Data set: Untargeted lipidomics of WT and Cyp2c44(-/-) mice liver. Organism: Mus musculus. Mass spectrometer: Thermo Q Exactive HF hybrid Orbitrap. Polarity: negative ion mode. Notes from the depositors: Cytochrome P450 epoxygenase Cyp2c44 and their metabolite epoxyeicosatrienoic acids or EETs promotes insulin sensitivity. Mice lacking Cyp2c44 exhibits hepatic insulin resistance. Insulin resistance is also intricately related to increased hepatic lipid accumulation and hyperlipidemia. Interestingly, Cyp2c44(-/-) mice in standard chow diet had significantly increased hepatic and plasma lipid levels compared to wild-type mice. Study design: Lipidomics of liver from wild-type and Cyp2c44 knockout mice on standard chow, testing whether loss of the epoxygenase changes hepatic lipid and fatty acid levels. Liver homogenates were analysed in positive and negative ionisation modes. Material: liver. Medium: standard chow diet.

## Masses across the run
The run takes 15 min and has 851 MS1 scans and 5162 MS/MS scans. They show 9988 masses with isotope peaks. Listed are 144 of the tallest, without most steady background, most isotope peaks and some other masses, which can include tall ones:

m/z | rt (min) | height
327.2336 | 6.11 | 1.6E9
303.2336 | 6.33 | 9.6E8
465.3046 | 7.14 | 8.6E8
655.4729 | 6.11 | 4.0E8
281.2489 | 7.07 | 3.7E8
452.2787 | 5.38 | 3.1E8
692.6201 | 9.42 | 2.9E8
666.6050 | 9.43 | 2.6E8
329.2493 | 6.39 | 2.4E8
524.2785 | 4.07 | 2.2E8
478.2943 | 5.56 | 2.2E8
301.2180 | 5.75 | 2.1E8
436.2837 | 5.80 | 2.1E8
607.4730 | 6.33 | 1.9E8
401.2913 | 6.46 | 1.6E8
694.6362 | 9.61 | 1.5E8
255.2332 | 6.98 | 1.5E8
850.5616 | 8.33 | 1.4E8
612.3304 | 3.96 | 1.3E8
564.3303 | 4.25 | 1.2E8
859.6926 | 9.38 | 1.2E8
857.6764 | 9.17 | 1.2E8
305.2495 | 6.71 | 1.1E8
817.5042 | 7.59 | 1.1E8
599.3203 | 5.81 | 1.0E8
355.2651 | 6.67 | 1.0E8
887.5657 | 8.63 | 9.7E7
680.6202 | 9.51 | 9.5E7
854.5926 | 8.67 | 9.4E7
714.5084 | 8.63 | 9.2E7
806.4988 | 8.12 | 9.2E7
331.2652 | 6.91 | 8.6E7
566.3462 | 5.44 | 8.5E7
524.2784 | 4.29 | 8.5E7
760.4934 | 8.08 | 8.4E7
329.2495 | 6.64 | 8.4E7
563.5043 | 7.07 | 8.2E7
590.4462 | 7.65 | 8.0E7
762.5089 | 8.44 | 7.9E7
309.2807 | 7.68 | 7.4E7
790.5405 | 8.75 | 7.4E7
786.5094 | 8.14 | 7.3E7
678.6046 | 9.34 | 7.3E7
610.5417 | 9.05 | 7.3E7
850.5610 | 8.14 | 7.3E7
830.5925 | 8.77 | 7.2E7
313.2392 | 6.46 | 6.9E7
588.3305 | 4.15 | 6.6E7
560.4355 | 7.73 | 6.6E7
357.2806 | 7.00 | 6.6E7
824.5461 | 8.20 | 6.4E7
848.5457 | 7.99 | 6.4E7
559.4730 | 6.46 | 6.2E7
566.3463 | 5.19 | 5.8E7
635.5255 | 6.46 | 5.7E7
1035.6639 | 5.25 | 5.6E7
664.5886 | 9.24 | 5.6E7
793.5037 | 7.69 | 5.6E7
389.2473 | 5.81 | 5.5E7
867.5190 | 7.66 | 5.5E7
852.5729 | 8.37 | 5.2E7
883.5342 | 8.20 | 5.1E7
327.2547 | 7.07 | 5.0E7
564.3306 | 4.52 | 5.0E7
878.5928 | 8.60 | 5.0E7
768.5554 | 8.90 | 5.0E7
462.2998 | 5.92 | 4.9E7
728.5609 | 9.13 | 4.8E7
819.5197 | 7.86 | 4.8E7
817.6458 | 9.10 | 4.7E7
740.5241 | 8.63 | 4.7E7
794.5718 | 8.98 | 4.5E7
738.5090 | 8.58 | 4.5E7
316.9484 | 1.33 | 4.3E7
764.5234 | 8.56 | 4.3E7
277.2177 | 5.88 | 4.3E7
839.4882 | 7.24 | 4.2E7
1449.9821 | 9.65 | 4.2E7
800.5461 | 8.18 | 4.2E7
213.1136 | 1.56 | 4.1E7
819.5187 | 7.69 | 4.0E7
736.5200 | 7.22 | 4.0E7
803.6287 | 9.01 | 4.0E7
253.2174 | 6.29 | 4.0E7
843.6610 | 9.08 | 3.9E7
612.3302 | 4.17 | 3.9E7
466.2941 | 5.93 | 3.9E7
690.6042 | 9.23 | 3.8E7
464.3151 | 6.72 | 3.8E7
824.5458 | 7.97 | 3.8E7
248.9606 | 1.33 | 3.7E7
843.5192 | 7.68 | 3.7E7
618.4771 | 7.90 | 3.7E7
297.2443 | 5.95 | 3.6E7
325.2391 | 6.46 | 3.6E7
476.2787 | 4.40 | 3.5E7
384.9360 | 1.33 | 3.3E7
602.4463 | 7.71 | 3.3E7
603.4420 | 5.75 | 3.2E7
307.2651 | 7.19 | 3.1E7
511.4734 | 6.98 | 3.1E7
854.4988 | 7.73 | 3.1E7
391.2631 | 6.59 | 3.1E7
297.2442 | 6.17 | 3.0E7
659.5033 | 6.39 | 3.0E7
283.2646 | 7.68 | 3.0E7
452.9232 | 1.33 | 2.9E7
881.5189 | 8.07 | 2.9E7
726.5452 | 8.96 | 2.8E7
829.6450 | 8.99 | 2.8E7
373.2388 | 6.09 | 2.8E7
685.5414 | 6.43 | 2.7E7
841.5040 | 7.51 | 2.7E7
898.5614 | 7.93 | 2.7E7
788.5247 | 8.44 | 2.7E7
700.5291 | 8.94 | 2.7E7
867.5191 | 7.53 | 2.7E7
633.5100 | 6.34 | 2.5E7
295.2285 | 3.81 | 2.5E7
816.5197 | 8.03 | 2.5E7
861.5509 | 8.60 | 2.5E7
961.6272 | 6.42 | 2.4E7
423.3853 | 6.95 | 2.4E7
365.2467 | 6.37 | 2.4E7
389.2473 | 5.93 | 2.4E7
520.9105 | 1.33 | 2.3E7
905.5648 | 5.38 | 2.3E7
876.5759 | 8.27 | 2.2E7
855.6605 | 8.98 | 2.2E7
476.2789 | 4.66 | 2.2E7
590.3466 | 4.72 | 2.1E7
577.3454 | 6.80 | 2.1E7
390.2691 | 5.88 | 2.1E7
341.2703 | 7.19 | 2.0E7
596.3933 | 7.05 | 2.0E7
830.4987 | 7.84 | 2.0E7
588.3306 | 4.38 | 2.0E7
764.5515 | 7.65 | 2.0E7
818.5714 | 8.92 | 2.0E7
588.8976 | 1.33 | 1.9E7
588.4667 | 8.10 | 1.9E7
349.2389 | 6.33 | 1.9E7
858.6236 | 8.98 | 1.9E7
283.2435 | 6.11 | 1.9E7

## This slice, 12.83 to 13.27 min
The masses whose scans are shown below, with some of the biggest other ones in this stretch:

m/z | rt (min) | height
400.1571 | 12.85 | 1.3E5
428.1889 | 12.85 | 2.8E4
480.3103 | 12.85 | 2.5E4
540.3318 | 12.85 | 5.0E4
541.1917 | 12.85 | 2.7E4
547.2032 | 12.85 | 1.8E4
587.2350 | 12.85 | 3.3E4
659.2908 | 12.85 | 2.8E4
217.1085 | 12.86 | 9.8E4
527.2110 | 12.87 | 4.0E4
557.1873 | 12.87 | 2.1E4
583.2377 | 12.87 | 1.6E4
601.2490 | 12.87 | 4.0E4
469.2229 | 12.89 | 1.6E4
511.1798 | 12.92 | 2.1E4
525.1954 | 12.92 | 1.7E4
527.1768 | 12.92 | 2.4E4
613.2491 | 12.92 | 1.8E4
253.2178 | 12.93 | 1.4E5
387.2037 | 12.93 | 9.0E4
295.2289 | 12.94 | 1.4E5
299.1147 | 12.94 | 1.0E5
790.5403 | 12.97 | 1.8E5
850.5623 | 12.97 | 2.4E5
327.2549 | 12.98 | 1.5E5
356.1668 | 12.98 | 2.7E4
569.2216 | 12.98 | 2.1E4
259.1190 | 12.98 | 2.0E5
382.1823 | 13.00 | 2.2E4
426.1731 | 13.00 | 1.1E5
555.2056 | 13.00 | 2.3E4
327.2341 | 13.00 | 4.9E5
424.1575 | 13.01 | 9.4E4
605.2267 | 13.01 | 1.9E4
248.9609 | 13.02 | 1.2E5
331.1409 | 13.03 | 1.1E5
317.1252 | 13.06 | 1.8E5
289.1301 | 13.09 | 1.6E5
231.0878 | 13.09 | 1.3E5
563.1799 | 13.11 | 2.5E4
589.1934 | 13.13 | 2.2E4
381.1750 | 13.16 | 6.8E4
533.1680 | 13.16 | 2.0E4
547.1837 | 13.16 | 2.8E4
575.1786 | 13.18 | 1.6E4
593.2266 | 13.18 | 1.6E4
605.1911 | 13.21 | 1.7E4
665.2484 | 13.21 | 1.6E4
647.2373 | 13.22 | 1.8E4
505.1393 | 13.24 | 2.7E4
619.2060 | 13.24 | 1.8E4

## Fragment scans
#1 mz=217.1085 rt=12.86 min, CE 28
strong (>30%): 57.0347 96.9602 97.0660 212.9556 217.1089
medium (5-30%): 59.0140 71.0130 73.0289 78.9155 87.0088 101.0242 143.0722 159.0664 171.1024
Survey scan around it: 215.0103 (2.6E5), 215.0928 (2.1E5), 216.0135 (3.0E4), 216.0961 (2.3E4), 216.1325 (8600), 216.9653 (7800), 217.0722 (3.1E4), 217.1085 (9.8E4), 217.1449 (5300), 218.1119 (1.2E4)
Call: Ion formula C10H17O5-; adduct and structure open. Confidence 1.00.
Peaks: 217.1089 C10H17O5- precursor; 171.1024 C9H15O3-; 159.0664 C7H11O4-; 143.0722 C7H11O3-; 101.0242 C4H5O3-; 97.0660 C6H9O-; 87.0088 C3H3O3-; 73.0289 C3H5O2-; 59.0140 C2H3O2-; 57.0347 C3H5O-

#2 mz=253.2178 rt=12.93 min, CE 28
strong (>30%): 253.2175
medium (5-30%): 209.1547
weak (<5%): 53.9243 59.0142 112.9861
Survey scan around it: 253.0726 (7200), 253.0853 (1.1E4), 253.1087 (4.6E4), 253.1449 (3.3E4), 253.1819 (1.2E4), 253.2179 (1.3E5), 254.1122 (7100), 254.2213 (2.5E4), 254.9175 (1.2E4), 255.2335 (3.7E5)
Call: Ion formula C16H29O2-; adduct and structure open. Confidence 0.96.
Peaks: 253.2175 C16H29O2- precursor; 209.1547 C13H21O2-; 59.0142 C2H3O2-

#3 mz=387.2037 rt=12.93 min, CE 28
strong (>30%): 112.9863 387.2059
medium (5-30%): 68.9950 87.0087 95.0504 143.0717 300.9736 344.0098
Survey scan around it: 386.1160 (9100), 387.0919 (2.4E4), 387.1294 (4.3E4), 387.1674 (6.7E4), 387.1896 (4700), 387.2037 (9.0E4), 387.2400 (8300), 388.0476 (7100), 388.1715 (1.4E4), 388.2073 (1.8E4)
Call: Low-mass fragments fit 143.0717 C7H11O3-, 95.0504 C6H7O-, 87.0087 C3H3O3-. The spectrum may be mixed.

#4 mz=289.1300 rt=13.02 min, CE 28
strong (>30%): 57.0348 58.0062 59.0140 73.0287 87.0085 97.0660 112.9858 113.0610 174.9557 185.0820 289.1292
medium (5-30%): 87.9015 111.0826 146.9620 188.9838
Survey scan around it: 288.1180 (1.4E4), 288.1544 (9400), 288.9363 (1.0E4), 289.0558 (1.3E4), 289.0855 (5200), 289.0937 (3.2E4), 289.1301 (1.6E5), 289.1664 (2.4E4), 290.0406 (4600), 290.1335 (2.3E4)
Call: Likely magnesium adduct ion: MgC12H24NO3Cl-. Confidence 0.54.

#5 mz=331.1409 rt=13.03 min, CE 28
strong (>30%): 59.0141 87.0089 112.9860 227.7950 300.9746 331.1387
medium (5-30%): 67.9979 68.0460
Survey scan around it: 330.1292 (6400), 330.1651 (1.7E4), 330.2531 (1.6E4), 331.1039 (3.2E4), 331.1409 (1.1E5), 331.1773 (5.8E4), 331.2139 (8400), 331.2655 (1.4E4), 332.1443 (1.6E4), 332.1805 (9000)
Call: Ion formula probably C15H23O8-. This scan alone may not settle the call. The spectrum may be mixed.

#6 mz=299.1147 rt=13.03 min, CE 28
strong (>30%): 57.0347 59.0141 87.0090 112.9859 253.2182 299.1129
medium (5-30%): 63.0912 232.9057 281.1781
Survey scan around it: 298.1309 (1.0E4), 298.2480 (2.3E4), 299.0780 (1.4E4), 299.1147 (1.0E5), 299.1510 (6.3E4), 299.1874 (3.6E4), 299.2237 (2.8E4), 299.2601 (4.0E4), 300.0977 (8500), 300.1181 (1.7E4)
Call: Ion formula probably C14H19O7-. This ion alone may not settle the call. The spectrum may be mixed.

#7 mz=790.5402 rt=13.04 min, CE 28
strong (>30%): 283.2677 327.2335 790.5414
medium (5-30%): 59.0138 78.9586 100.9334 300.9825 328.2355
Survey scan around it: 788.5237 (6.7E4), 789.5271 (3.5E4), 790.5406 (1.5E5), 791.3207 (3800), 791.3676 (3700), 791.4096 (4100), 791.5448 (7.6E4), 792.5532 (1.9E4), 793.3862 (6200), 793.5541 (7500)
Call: Ion formula C45H77NO8P-; adduct and structure open. This scan alone may not settle the call.

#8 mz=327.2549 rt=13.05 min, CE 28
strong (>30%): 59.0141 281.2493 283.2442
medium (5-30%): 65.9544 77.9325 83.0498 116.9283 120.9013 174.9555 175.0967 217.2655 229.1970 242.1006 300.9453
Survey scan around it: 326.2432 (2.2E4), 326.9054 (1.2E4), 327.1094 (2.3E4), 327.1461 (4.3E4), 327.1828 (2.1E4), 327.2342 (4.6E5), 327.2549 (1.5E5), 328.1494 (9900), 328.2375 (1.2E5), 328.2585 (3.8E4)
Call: Ion formula probably C19H35O4-. This ion alone may not settle the call. Confidence 0.77. The spectrum may be mixed.
Peaks: 281.2493 C18H33O2-; 229.1970 C17H25-; 83.0498 C5H7O-; 59.0141 C2H3O2-

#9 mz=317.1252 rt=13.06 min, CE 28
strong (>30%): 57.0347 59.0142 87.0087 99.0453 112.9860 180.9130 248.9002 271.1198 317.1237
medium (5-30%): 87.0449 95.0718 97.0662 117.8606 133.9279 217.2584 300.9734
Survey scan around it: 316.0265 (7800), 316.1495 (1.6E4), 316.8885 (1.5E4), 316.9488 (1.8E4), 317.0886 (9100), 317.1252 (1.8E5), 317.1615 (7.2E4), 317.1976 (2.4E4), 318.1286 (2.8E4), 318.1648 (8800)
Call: Ion formula probably C14H21O8-. This spectrum alone may not be enough to confirm it. Confidence 0.79.
Peaks: 317.1237 C14H21O8- precursor; 271.1198 C13H19O6-; 99.0453 C5H7O2-; 97.0662 C6H9O-; 87.0449 C4H7O2-; 87.0087 C3H3O3-; 59.0142 C2H3O2-; 57.0347 C3H5O-

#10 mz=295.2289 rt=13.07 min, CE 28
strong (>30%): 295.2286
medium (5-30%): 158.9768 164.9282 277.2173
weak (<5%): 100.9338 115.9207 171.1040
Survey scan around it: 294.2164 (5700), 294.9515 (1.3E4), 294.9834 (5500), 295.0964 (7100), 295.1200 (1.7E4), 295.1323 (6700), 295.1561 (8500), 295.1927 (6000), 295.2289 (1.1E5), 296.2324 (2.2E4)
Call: Ion formula C18H31O3-; adduct and structure open. This scan alone may not settle the call.

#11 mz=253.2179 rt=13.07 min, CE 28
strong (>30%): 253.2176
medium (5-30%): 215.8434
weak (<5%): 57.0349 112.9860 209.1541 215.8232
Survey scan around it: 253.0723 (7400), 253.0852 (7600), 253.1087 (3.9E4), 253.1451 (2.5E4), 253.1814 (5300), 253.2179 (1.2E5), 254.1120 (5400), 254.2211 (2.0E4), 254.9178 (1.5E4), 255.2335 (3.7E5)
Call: Ion formula probably C16H29O2-.

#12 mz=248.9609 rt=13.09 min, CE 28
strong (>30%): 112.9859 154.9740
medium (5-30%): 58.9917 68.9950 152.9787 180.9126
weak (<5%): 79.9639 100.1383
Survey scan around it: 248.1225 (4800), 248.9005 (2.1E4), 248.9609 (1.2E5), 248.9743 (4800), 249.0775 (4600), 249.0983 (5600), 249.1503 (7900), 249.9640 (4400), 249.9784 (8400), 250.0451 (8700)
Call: Reads as inorganic or metal-containing ion. Confidence 0.80.

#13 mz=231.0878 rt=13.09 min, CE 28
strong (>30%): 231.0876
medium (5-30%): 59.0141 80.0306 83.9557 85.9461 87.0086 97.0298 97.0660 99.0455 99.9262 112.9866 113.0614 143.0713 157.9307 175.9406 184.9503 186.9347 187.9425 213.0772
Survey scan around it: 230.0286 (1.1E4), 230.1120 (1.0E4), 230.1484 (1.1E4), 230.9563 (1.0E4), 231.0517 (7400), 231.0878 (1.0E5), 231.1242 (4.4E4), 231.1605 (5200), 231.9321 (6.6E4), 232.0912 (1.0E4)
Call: Ion formula C10H15O6-; adduct and structure open. This scan alone may not settle the call.

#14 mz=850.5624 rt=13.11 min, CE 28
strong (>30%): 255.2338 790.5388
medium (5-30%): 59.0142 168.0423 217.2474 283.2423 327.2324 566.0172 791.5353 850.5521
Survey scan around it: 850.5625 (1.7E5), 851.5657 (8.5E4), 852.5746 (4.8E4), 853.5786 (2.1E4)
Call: Lipid: PC 16:0_22:6 (C46H80NO8P, [M+HCOO]-).
Peaks: 850.5521 C47H81NO10P- precursor; 790.5388 C45H77NO8P-; 255.2338 C16H31O2-; 59.0142 C2H3O2-

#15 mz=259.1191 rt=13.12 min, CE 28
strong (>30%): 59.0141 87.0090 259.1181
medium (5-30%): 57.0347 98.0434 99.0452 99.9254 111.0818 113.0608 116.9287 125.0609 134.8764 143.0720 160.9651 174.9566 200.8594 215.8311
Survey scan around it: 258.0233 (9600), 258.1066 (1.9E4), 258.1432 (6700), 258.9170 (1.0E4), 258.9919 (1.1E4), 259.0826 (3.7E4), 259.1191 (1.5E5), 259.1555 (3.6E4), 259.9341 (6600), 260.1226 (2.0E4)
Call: Ion formula C12H19O6-; adduct and structure open. Confidence 1.00.
Peaks: 259.1181 C12H19O6- precursor; 143.0720 C7H11O3-; 125.0609 C7H9O2-; 113.0608 C6H9O2-; 111.0818 C7H11O-; 99.0452 C5H7O2-; 87.0090 C3H3O3-; 59.0141 C2H3O2-; 57.0347 C3H5O-

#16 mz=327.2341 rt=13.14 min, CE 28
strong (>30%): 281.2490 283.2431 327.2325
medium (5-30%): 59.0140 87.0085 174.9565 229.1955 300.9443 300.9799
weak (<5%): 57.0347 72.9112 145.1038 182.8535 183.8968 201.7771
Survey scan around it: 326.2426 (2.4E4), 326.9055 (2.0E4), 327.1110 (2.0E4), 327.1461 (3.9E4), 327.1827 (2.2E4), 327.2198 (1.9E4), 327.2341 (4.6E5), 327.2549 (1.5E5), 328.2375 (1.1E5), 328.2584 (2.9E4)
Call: Ion formula C22H31O2-; adduct and structure open. May be an in-source fragment.

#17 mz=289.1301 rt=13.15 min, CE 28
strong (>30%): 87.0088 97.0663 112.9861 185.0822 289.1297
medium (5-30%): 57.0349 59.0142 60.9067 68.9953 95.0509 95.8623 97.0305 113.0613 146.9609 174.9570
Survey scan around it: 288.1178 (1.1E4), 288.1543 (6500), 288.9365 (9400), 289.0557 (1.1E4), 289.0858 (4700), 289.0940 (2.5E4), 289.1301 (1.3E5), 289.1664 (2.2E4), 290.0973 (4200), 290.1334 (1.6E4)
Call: Ion formula probably C13H21O7-. This ion alone may not settle the call. Confidence 0.67.
Peaks: 289.1297 C13H21O7- precursor; 185.0822 C9H13O4-; 113.0613 C6H9O2-; 97.0663 C6H9O-; 97.0305 C5H5O2-; 95.0509 C6H7O-; 87.0088 C3H3O3-; 59.0142 C2H3O2-; 57.0349 C3H5O-

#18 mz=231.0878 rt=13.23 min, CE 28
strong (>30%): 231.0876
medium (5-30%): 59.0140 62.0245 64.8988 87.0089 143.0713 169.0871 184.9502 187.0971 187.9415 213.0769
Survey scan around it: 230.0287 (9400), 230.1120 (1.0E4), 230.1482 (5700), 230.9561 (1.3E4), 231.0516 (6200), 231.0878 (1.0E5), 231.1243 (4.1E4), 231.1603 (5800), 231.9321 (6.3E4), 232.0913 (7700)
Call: Ion formula C10H15O6-; adduct and structure open. Confidence 0.99.
Peaks: 231.0876 C10H15O6- precursor; 213.0769 C10H13O5-; 187.0971 C9H15O4-; 169.0871 C9H13O3-; 143.0713 C7H11O3-; 87.0089 C3H3O3-; 59.0140 C2H3O2-

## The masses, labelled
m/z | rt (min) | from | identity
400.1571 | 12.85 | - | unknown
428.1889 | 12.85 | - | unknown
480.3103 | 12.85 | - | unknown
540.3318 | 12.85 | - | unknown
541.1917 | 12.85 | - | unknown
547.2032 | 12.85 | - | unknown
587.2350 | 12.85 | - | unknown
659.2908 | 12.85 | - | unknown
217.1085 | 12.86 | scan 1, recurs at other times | C10H17O5- (perhaps background, or a peak's tail)
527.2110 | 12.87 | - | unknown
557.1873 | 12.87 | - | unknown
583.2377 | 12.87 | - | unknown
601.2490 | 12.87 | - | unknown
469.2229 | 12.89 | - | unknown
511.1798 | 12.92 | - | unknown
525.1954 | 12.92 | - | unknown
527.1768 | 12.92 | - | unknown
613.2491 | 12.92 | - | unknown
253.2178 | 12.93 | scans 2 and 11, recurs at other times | C16H29O2- (perhaps background, or a peak's tail)
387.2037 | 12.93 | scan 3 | unknown
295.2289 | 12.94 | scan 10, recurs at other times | probably C18H31O3- (perhaps background, or a peak's tail)
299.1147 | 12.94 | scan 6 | tentatively C14H19O7- (the spectrum may be mixed)
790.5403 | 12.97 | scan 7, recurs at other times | probably C45H77NO8P- (perhaps background, or a peak's tail)
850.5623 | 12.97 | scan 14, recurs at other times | PC 16:0_22:6, C46H80NO8P [M+HCOO]- (perhaps background, or a peak's tail)
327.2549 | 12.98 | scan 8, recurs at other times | tentatively C19H35O4- (the spectrum may be mixed) (perhaps background, or a peak's tail)
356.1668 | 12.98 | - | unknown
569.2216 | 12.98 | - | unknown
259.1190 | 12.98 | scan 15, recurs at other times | C12H19O6- (perhaps background, or a peak's tail)
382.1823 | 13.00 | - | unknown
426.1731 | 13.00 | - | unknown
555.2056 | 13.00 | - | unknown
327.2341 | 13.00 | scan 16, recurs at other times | probably C22H31O2- (perhaps background, or a peak's tail)
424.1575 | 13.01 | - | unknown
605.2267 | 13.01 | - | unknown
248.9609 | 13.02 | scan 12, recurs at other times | probably an inorganic or metal-containing ion (perhaps background, or a peak's tail)
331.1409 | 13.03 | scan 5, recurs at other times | tentatively C15H23O8- (the spectrum may be mixed) (perhaps background, or a peak's tail)
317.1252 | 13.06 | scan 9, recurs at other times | tentatively C14H21O8- (perhaps background, or a peak's tail)
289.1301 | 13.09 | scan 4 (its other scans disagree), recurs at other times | probably a magnesium adduct ion (perhaps background, or a peak's tail)
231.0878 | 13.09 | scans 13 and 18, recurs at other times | probably C10H15O6- (perhaps background, or a peak's tail)
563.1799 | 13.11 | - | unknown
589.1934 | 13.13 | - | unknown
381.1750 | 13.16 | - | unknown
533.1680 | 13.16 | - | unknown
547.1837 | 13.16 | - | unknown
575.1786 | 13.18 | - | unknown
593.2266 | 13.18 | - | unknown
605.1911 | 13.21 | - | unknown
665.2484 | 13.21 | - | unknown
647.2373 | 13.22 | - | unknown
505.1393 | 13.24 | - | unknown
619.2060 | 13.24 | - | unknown